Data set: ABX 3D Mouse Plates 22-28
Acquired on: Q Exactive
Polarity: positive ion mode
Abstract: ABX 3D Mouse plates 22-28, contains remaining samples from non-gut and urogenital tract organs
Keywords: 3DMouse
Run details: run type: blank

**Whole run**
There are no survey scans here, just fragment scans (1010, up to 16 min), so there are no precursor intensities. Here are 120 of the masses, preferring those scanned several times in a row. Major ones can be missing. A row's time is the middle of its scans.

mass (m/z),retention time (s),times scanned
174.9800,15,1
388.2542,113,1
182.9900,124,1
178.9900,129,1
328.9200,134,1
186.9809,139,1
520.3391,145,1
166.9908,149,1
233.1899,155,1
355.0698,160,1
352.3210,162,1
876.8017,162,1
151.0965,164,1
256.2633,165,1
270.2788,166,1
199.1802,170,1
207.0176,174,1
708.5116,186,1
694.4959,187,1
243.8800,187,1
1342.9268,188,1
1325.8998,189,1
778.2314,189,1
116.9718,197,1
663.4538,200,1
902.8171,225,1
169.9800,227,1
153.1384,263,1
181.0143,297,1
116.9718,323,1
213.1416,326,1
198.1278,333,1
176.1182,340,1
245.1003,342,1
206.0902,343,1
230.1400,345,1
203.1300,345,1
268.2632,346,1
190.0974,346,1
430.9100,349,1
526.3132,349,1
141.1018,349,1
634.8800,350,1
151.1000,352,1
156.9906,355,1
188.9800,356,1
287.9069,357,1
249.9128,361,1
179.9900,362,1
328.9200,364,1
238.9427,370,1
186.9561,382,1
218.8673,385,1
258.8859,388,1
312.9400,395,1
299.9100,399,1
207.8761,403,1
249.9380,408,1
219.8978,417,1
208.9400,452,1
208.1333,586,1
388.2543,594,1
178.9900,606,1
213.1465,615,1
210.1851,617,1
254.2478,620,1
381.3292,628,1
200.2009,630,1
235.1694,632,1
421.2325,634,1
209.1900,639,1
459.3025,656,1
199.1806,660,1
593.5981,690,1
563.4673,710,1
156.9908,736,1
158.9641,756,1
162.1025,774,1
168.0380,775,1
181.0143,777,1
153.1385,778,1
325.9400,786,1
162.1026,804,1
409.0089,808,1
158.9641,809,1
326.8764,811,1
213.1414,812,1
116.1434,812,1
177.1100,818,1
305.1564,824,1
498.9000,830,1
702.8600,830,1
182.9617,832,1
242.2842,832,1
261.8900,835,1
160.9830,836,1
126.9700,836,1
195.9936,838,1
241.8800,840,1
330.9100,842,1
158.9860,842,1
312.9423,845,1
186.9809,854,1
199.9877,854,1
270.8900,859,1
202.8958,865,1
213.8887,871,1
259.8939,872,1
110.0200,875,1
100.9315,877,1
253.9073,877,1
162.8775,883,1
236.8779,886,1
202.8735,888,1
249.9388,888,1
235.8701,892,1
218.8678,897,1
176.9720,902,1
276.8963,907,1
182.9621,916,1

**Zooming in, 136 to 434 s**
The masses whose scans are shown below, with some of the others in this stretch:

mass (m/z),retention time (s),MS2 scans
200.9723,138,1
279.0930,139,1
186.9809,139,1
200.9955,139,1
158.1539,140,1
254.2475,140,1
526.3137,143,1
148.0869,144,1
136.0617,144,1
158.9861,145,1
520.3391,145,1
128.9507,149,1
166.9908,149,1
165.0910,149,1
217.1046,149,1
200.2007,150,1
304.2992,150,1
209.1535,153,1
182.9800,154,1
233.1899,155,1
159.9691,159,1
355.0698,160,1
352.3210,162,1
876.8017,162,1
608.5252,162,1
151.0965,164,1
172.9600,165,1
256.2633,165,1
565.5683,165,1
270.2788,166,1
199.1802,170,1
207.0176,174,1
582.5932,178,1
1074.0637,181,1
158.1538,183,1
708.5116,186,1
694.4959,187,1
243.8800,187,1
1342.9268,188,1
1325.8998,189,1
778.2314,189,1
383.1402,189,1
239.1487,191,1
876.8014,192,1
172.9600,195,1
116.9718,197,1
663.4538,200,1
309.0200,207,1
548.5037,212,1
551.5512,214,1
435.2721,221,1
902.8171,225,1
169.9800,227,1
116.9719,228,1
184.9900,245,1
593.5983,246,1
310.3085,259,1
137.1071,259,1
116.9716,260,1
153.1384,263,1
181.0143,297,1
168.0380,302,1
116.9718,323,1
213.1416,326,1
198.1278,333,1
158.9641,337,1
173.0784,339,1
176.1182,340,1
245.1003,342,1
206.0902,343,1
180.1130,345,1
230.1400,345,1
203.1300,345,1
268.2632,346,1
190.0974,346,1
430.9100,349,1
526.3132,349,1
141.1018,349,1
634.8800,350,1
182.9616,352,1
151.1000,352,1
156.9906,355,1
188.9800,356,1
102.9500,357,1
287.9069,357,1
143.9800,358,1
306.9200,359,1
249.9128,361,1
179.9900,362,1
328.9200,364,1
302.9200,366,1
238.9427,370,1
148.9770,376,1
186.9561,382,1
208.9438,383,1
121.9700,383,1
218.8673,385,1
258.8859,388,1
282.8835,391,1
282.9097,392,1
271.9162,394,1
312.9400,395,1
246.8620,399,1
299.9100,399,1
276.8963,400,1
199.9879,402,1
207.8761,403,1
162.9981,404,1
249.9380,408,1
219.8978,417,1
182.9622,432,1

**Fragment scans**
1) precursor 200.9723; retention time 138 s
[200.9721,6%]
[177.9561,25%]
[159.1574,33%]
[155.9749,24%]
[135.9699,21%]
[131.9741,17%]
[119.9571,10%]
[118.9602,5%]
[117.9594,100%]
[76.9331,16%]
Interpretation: Likely inorganic or metal-containing ion. (p = 0.80)

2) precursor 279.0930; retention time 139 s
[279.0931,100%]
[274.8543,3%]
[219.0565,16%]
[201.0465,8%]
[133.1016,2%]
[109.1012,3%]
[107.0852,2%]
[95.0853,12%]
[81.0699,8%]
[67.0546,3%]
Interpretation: Ion formula C18H16OP+; adduct and structure open.

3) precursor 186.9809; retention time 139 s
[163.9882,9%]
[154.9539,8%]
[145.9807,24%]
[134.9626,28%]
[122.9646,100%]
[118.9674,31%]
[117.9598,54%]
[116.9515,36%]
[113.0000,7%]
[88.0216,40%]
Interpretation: Likely inorganic or metal-containing ion. (p = 0.80)

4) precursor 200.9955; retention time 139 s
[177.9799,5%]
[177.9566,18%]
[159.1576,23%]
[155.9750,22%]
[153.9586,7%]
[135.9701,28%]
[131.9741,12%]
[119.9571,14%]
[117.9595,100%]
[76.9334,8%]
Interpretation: Likely inorganic or metal-containing ion. (p = 0.80)

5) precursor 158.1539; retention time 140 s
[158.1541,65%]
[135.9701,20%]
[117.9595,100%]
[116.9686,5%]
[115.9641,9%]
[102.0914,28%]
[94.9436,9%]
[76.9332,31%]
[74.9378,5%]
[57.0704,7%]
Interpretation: Tentative composition C9H20NO+. Some main peaks are unassigned, so the spectrum may be mixed.

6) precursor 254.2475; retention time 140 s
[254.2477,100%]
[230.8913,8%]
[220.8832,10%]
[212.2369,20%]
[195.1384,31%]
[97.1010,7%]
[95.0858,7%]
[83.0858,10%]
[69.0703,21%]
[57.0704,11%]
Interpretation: Tentative composition C16H32NO+. (p = 0.81).
Fragment ions:
254.2477 C16H32NO+ (precursor)
212.2369 C14H30N+ (loss of C2H2O)
97.1010 C7H13+ (loss of C9H19NO)
95.0858 C7H11+ (loss of C9H21NO)
83.0858 C6H11+ (loss of C10H21NO)
69.0703 C5H9+ (loss of C11H23NO)
57.0704 C4H9+ (loss of C12H23NO)

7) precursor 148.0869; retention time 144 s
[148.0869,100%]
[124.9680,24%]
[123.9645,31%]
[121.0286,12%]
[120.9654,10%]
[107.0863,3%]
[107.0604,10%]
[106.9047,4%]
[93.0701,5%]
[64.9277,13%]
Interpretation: Tentative composition C8H10N3+.

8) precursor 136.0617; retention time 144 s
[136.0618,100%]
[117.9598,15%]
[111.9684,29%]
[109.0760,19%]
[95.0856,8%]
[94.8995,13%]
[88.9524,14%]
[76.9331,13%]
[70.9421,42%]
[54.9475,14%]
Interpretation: Likely inorganic or metal-containing ion. (p = 0.80)

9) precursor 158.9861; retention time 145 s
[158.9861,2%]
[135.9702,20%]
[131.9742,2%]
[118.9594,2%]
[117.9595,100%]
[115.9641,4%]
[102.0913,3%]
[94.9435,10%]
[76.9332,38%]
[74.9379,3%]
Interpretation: Likely inorganic or metal-containing ion. (p = 0.80)

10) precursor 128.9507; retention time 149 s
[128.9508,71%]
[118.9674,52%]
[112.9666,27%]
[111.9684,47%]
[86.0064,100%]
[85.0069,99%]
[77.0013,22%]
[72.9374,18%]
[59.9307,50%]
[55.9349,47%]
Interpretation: Likely inorganic or metal-containing ion. (p = 0.80)

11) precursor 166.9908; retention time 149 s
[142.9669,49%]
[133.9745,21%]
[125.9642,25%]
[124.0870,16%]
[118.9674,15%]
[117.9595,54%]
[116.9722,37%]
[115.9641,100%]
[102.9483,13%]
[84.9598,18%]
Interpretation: Likely inorganic or metal-containing ion. (p = 0.80)

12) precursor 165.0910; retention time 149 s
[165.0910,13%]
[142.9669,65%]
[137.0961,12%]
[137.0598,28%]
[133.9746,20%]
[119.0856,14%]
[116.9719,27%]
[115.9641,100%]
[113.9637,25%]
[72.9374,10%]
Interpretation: C10H13O2+; most likely C10H12O2 as [M+H]+. No structure assigned. Some main peaks are unassigned, so the spectrum may be mixed.

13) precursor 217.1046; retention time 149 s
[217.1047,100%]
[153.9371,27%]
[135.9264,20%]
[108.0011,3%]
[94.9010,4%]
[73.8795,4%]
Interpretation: Likely inorganic or metal-containing ion. This scan alone may not settle the call. (p = 0.78)

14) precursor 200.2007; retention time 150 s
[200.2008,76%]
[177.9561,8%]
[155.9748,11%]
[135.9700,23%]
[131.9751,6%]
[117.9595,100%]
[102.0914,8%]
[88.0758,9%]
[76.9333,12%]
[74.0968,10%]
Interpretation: C12H26NO+; most likely C12H25NO as [M+H]+. No structure assigned. Some main peaks are unassigned, so the spectrum may be mixed.

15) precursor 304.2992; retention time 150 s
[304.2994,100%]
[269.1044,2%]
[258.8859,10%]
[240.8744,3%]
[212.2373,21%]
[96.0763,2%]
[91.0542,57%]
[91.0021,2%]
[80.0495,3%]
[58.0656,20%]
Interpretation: Tentatively Benzododecinium, CCCCCCCCCCCC[N+](C)(C)Cc1ccccc1 or a related isomer (C21H38N, [M]+). (p = 0.63). Class: Benzene and substituted derivatives.
Fragment ions:
304.2994 C21H38N+ (precursor)
212.2373 C14H30N+ (loss of C7H8)
91.0542 C7H7+
80.0495 C5H6N+
58.0656 C3H8N+

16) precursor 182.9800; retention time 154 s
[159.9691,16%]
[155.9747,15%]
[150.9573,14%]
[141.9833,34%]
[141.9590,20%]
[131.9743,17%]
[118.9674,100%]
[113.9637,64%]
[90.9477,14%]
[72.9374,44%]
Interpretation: Likely inorganic or metal-containing ion. (p = 0.80)

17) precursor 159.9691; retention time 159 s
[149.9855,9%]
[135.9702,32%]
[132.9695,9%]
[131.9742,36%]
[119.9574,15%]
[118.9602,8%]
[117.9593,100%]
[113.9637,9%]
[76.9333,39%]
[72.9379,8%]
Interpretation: Likely inorganic or metal-containing ion. (p = 0.80)

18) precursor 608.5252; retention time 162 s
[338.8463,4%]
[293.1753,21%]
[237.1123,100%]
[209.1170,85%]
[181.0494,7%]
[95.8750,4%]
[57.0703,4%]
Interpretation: Tentative composition C37H70NO5+. (p = 0.59).
Fragment ions:
293.1753 C17H25O4+
237.1123 C13H17O4+
209.1170 C12H17O3+
181.0494 C9H9O4+
57.0703 C4H9+

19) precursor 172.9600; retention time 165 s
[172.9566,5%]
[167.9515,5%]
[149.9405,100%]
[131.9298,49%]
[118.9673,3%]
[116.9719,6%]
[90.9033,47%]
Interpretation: Likely inorganic or metal-containing ion. (p = 0.80)

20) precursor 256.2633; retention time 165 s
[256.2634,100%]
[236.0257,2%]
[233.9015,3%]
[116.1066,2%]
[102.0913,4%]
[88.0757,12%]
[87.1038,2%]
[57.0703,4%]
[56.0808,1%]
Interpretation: Likely Palmitamide, CCCCCCCCCCCCCCCC(N)=O or a close isomer (C16H33NO, [M+H]+). (p = 0.70). Class: Fatty Acyls.
Fragment ions:
256.2634 C16H34NO+ (precursor)
116.1066 C6H14NO+ (loss of C10H20)
102.0913 C5H12NO+ (loss of C11H22)
88.0757 C4H10NO+ (loss of C12H24)
57.0703 C4H9+ (loss of C12H25NO)

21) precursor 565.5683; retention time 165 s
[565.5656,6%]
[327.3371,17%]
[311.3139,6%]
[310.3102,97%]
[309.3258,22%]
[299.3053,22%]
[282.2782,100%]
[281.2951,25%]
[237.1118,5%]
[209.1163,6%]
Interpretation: Tentatively N-[2-(hexadecanoylamino)ethyl]octadecanamide, CCCCCCCCCCCCCCCCCC(=O)NCCNC(=O)CCCCCCCCCCCCCCC or a related isomer (C36H72N2O2, [M+H]+). (p = 0.52). Class: Fatty Acyls.
Possible structures for C36H72N2O2 [M+H]+ (probability):
N-[2-(hexadecanoylamino)ethyl]octadecanamide, CCCCCCCCCCCCCCCCCC(=O)NCCNC(=O)CCCCCCCCCCCCCCC: 43%
none of these: 57%
Fragment ions:
565.5656 C36H73N2O2+ (precursor)
327.3371 C20H43N2O+
310.3102 C20H40NO+
309.3258 C20H41N2+
299.3053 C18H39N2O+
282.2782 C18H36NO+
281.2951 C18H37N2+

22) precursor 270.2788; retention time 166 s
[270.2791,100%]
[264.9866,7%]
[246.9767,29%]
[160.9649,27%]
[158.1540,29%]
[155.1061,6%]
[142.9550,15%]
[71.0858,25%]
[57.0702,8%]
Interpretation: C17H36NO+; most likely C17H35NO as [M+H]+. No structure assigned.

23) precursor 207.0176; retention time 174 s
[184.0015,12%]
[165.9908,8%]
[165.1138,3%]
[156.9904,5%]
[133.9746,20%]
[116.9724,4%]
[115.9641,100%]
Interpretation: Likely inorganic or metal-containing ion. This scan alone may not settle the call. (p = 0.78)

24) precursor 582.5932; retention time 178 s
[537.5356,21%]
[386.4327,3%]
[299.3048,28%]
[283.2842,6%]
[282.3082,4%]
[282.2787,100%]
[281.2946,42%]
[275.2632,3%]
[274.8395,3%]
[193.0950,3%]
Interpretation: C36H76N3O2+; most likely C36H72N2O2 as [M+NH4]+. No structure assigned. (p = 0.75).
Possible structures for C36H72N2O2 [M+NH4]+ (probability):
N-[2-(hexadecanoylamino)ethyl]octadecanamide, CCCCCCCCCCCCCCCCCC(=O)NCCNC(=O)CCCCCCCCCCCCCCC: 38%
none of these: 62%
Fragment ions:
537.5356 C34H69N2O2+ (loss of C2H7N)
299.3048 C18H39N2O+
282.2787 C18H36NO+
281.2946 C18H37N2+

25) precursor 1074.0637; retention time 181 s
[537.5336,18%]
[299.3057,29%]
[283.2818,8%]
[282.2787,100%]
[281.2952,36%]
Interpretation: Tentative composition C68H137N4O4+. (p = 0.84).
Fragment ions:
299.3057 C18H39N2O+
282.2787 C18H36NO+
281.2952 C18H37N2+

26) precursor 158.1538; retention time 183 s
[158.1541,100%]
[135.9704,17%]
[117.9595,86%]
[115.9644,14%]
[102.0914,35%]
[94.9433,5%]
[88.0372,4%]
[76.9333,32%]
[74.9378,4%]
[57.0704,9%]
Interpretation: Tentative composition C9H20NO+.

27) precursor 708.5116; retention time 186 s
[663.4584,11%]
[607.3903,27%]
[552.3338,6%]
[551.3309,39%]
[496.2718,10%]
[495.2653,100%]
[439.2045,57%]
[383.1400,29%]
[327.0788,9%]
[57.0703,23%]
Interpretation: Tentative formulas, best first: C44H71NO4P+ 0.09.

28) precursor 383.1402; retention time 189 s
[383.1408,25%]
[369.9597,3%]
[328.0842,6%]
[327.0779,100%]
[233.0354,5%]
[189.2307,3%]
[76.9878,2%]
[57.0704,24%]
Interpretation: Tentatively (2-tert-butylphenyl) diphenyl phosphate, CC(C)(C)c1ccccc1OP(=O)(Oc1ccccc1)Oc1ccccc1 or a related isomer (C22H23O4P, [M+H]+). (p = 0.51).
Possible structures for C22H23O4P [M+H]+ (probability):
(2-tert-butylphenyl) diphenyl phosphate, CC(C)(C)c1ccccc1OP(=O)(Oc1ccccc1)Oc1ccccc1: 16%
(4-tert-butylphenyl) diphenyl phosphate, CC(C)(C)c1ccc(OP(=O)(Oc2ccccc2)Oc2ccccc2)cc1: 16%
none of these: 68%
Fragment ions:
383.1408 C22H24O4P+ (precursor)
327.0779 C18H16O4P+ (loss of C4H8)
233.0354 C12H10O3P+ (loss of C10H14O)
57.0704 C4H9+

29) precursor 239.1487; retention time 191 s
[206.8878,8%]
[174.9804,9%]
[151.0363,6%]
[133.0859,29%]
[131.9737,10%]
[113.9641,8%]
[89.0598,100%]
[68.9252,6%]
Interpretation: Likely pentaethylene glycol, OCCOCCOCCOCCOCCO (C10H22O6, [M+H]+). (p = 0.71).
Possible structures for C10H22O6 [M+H]+ (probability):
pentaethylene glycol, OCCOCCOCCOCCOCCO: 71%
none of these: 29%
Fragment ions:
133.0859 C6H13O3+ (loss of C4H10O3)
89.0598 C4H9O2+ (loss of C6H14O4)

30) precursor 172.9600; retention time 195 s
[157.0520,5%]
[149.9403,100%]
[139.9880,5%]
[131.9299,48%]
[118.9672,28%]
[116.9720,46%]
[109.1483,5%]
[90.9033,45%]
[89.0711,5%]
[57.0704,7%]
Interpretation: Likely inorganic or metal-containing ion. (p = 0.80)

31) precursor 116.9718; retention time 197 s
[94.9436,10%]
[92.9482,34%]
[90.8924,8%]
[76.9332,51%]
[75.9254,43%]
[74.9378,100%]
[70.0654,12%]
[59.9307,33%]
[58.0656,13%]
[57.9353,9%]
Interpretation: Likely inorganic or metal-containing ion. (p = 0.80)

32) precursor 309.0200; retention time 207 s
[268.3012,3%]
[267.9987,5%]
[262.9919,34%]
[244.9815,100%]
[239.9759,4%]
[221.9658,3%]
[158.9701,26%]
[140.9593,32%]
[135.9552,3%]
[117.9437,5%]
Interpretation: Likely inorganic or metal-containing ion. (p = 0.80)

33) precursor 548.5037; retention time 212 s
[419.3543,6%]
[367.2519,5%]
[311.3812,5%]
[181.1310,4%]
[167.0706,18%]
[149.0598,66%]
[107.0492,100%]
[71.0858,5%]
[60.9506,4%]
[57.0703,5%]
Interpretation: Likely Irganox 1076, CCCCCCCCCCCCCCCCCCOC(=O)CCc1cc(C(C)(C)C)c(O)c(C(C)(C)C)c1 or a close isomer (C35H62O3, [M+NH4]+). (p = 0.81). Class: Fatty Acyls.
Fragment ions:
419.3543 C27H47O3+ (loss of C8H19N)
167.0706 C9H11O3+
149.0598 C9H9O2+
107.0492 C7H7O+
71.0858 C5H11+
57.0703 C4H9+

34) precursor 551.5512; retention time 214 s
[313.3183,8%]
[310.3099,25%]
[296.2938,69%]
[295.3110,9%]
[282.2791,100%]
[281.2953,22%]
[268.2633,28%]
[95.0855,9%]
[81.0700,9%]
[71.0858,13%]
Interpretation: Tentatively N-[2-(hexadecanoylamino)ethyl]heptadecanamide, CCCCCCCCCCCCCCCCC(=O)NCCNC(=O)CCCCCCCCCCCCCCC or a related isomer (C35H70N2O2, [M+H]+). (p = 0.55).
Fragment ions:
310.3099 C20H40NO+
296.2938 C19H38NO+
295.3110 C19H39N2+
282.2791 C18H36NO+
281.2953 C18H37N2+
268.2633 C17H34NO+
95.0855 C7H11+
81.0700 C6H9+
71.0858 C5H11+

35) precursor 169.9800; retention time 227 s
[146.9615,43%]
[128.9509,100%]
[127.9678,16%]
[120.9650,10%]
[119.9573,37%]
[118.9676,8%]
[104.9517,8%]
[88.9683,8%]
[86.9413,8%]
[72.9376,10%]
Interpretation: Likely inorganic or metal-containing ion. (p = 0.80)

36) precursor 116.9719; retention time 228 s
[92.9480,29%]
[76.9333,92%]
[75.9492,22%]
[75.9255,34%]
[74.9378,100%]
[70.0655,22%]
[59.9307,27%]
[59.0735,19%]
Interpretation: Likely inorganic or metal-containing ion. (p = 0.80)

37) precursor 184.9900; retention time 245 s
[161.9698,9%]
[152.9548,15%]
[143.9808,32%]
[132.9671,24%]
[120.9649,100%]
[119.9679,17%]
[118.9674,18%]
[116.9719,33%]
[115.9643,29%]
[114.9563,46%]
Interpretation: Likely inorganic or metal-containing ion. (p = 0.80)

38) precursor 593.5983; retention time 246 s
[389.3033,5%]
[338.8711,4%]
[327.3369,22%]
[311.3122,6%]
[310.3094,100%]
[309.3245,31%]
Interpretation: Tentatively CCCCCCCCCCCCCCCCCC(=O)NCCNC(=O)CCCCCCCCCCCCCCCCC or a related isomer (C38H76N2O2, [M+H]+). (p = 0.52). Class: Fatty Acyls.
Possible structures for C38H76N2O2 [M+H]+ (probability):
CCCCCCCCCCCCCCCCCC(=O)NCCNC(=O)CCCCCCCCCCCCCCCCC: 44%
none of these: 56%
Fragment ions:
327.3369 C20H43N2O+
310.3094 C20H40NO+

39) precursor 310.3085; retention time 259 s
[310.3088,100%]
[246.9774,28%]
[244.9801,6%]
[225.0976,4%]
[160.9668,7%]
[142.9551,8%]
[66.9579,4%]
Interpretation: Ion formula C20H40NO+; adduct and structure open. Possibly formed in the source.

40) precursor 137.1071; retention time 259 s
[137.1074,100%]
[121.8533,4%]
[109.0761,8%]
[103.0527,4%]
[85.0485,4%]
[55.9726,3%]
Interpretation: C8H13N2+; most likely C8H12N2 as [M+H]+. No structure assigned.

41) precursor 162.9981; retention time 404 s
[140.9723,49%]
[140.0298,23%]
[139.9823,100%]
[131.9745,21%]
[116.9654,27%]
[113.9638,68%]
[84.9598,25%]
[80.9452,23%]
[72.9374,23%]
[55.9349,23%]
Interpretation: Likely inorganic or metal-containing ion. (p = 0.80)

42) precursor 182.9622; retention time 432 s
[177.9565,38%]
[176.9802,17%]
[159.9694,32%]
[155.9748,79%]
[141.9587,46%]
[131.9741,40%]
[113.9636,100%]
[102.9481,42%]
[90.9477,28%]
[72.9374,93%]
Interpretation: Likely inorganic or metal-containing ion. (p = 0.80)

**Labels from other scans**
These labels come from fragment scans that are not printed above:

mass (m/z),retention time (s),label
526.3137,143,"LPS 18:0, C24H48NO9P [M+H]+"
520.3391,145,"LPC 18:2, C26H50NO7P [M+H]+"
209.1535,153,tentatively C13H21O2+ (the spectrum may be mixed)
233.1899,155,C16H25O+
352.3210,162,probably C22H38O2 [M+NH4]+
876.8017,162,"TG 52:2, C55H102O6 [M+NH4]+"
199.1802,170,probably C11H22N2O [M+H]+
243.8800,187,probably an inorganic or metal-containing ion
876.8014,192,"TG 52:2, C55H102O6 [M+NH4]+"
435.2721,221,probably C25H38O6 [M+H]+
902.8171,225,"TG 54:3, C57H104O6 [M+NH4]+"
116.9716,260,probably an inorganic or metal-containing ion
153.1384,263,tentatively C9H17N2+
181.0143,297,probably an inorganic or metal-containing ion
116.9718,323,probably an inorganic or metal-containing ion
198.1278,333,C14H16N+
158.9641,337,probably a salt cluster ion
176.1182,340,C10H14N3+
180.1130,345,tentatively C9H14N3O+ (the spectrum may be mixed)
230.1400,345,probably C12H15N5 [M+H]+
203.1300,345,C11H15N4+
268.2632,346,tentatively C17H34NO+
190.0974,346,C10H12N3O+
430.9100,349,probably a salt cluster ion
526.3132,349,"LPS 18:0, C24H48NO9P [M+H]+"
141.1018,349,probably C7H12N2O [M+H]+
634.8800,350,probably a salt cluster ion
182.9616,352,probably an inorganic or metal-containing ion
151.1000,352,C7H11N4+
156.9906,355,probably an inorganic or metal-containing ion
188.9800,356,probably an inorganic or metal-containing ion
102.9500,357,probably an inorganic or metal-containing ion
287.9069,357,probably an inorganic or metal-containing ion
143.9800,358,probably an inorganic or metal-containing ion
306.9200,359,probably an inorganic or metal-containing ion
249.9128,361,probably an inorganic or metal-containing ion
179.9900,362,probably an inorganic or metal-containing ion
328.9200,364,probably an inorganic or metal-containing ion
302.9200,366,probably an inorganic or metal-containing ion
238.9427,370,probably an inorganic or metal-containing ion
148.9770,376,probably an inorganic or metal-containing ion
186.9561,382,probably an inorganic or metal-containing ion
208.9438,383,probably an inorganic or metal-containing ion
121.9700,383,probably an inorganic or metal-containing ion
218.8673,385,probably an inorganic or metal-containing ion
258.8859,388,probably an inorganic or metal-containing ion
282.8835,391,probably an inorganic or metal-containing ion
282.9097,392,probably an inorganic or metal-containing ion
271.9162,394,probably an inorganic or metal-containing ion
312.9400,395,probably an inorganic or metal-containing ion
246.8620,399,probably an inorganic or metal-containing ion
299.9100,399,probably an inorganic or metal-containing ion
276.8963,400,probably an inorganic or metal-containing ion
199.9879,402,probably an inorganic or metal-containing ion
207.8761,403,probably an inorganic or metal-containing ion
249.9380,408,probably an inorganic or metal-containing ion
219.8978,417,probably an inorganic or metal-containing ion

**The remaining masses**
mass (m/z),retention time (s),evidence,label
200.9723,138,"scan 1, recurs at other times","probably an inorganic or metal-containing ion (perhaps background, or a peak's tail)"
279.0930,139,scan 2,probably C18H16OP+
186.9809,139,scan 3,probably an inorganic or metal-containing ion
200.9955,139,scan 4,probably an inorganic or metal-containing ion
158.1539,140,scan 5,tentatively C9H20NO+ (the spectrum may be mixed)
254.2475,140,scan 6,tentatively C16H32NO+
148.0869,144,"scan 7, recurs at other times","tentatively C8H10N3+ (perhaps background, or a peak's tail)"
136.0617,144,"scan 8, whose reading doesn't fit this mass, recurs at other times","not assigned (perhaps background, or a peak's tail)"
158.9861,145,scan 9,probably an inorganic or metal-containing ion
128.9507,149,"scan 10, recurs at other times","probably an inorganic or metal-containing ion (perhaps background, or a peak's tail)"
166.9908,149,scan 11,probably an inorganic or metal-containing ion
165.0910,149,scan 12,probably C10H12O2 [M+H]+ (the spectrum may be mixed)
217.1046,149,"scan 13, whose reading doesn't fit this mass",not assigned
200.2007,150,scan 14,probably C12H25NO [M+H]+ (the spectrum may be mixed)
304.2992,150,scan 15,"tentatively Benzododecinium or an isomer, C21H38N [M]+, usually a lab contaminant"
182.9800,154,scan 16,probably an inorganic or metal-containing ion
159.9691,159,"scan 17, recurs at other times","probably an inorganic or metal-containing ion (perhaps background, or a peak's tail)"
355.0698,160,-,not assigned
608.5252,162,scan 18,tentatively C37H70NO5+
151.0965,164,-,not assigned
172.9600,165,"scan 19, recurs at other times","probably an inorganic or metal-containing ion (perhaps background, or a peak's tail)"
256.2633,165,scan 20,"likely Palmitamide or an isomer, C16H33NO [M+H]+, usually a lab contaminant"
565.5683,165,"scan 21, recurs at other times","tentatively N-[2-(hexadecanoylamino)ethyl]octadecanamide or an isomer, C36H72N2O2 [M+H]+, usually a lab contaminant (perhaps background, or a peak's tail)"
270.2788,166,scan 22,probably C17H35NO [M+H]+
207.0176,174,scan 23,probably an inorganic or metal-containing ion
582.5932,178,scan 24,probably C36H72N2O2 [M+NH4]+
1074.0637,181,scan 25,tentatively C68H137N4O4+
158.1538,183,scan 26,tentatively C9H20NO+
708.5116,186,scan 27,not assigned
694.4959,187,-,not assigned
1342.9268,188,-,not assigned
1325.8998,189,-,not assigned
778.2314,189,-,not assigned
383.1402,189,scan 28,"tentatively (2-tert-butylphenyl) diphenyl phosphate or an isomer, C22H23O4P [M+H]+, usually a lab contaminant"
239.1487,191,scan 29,"likely pentaethylene glycol, C10H22O6 [M+H]+, usually a lab contaminant"
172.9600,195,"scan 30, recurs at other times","probably an inorganic or metal-containing ion (perhaps background, or a peak's tail)"
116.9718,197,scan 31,probably an inorganic or metal-containing ion
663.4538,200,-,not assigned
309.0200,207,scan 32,probably an inorganic or metal-containing ion
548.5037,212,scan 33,"likely Irganox 1076 or an isomer, C35H62O3 [M+NH4]+, usually a lab contaminant"
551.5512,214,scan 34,"tentatively N-[2-(hexadecanoylamino)ethyl]heptadecanamide or an isomer, C35H70N2O2 [M+H]+, usually a lab contaminant"
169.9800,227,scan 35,probably an inorganic or metal-containing ion
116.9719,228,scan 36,probably an inorganic or metal-containing ion
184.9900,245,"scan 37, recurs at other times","probably an inorganic or metal-containing ion (perhaps background, or a peak's tail)"
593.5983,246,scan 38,"tentatively CCCCCCCCCCCCCCCCCC(=O)NCCNC(=O)CCCCCCCCCCCCCCCCC or an isomer, C38H76N2O2 [M+H]+, usually a lab contaminant"
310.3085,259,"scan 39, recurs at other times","probably C20H40NO+ (perhaps background, or a peak's tail)"
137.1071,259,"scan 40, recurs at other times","probably C8H12N2 [M+H]+ (perhaps background, or a peak's tail)"
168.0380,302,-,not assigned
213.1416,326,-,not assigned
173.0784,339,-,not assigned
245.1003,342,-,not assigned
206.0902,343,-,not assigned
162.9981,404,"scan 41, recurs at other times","probably an inorganic or metal-containing ion (perhaps background, or a peak's tail)"
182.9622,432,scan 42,probably an inorganic or metal-containing ion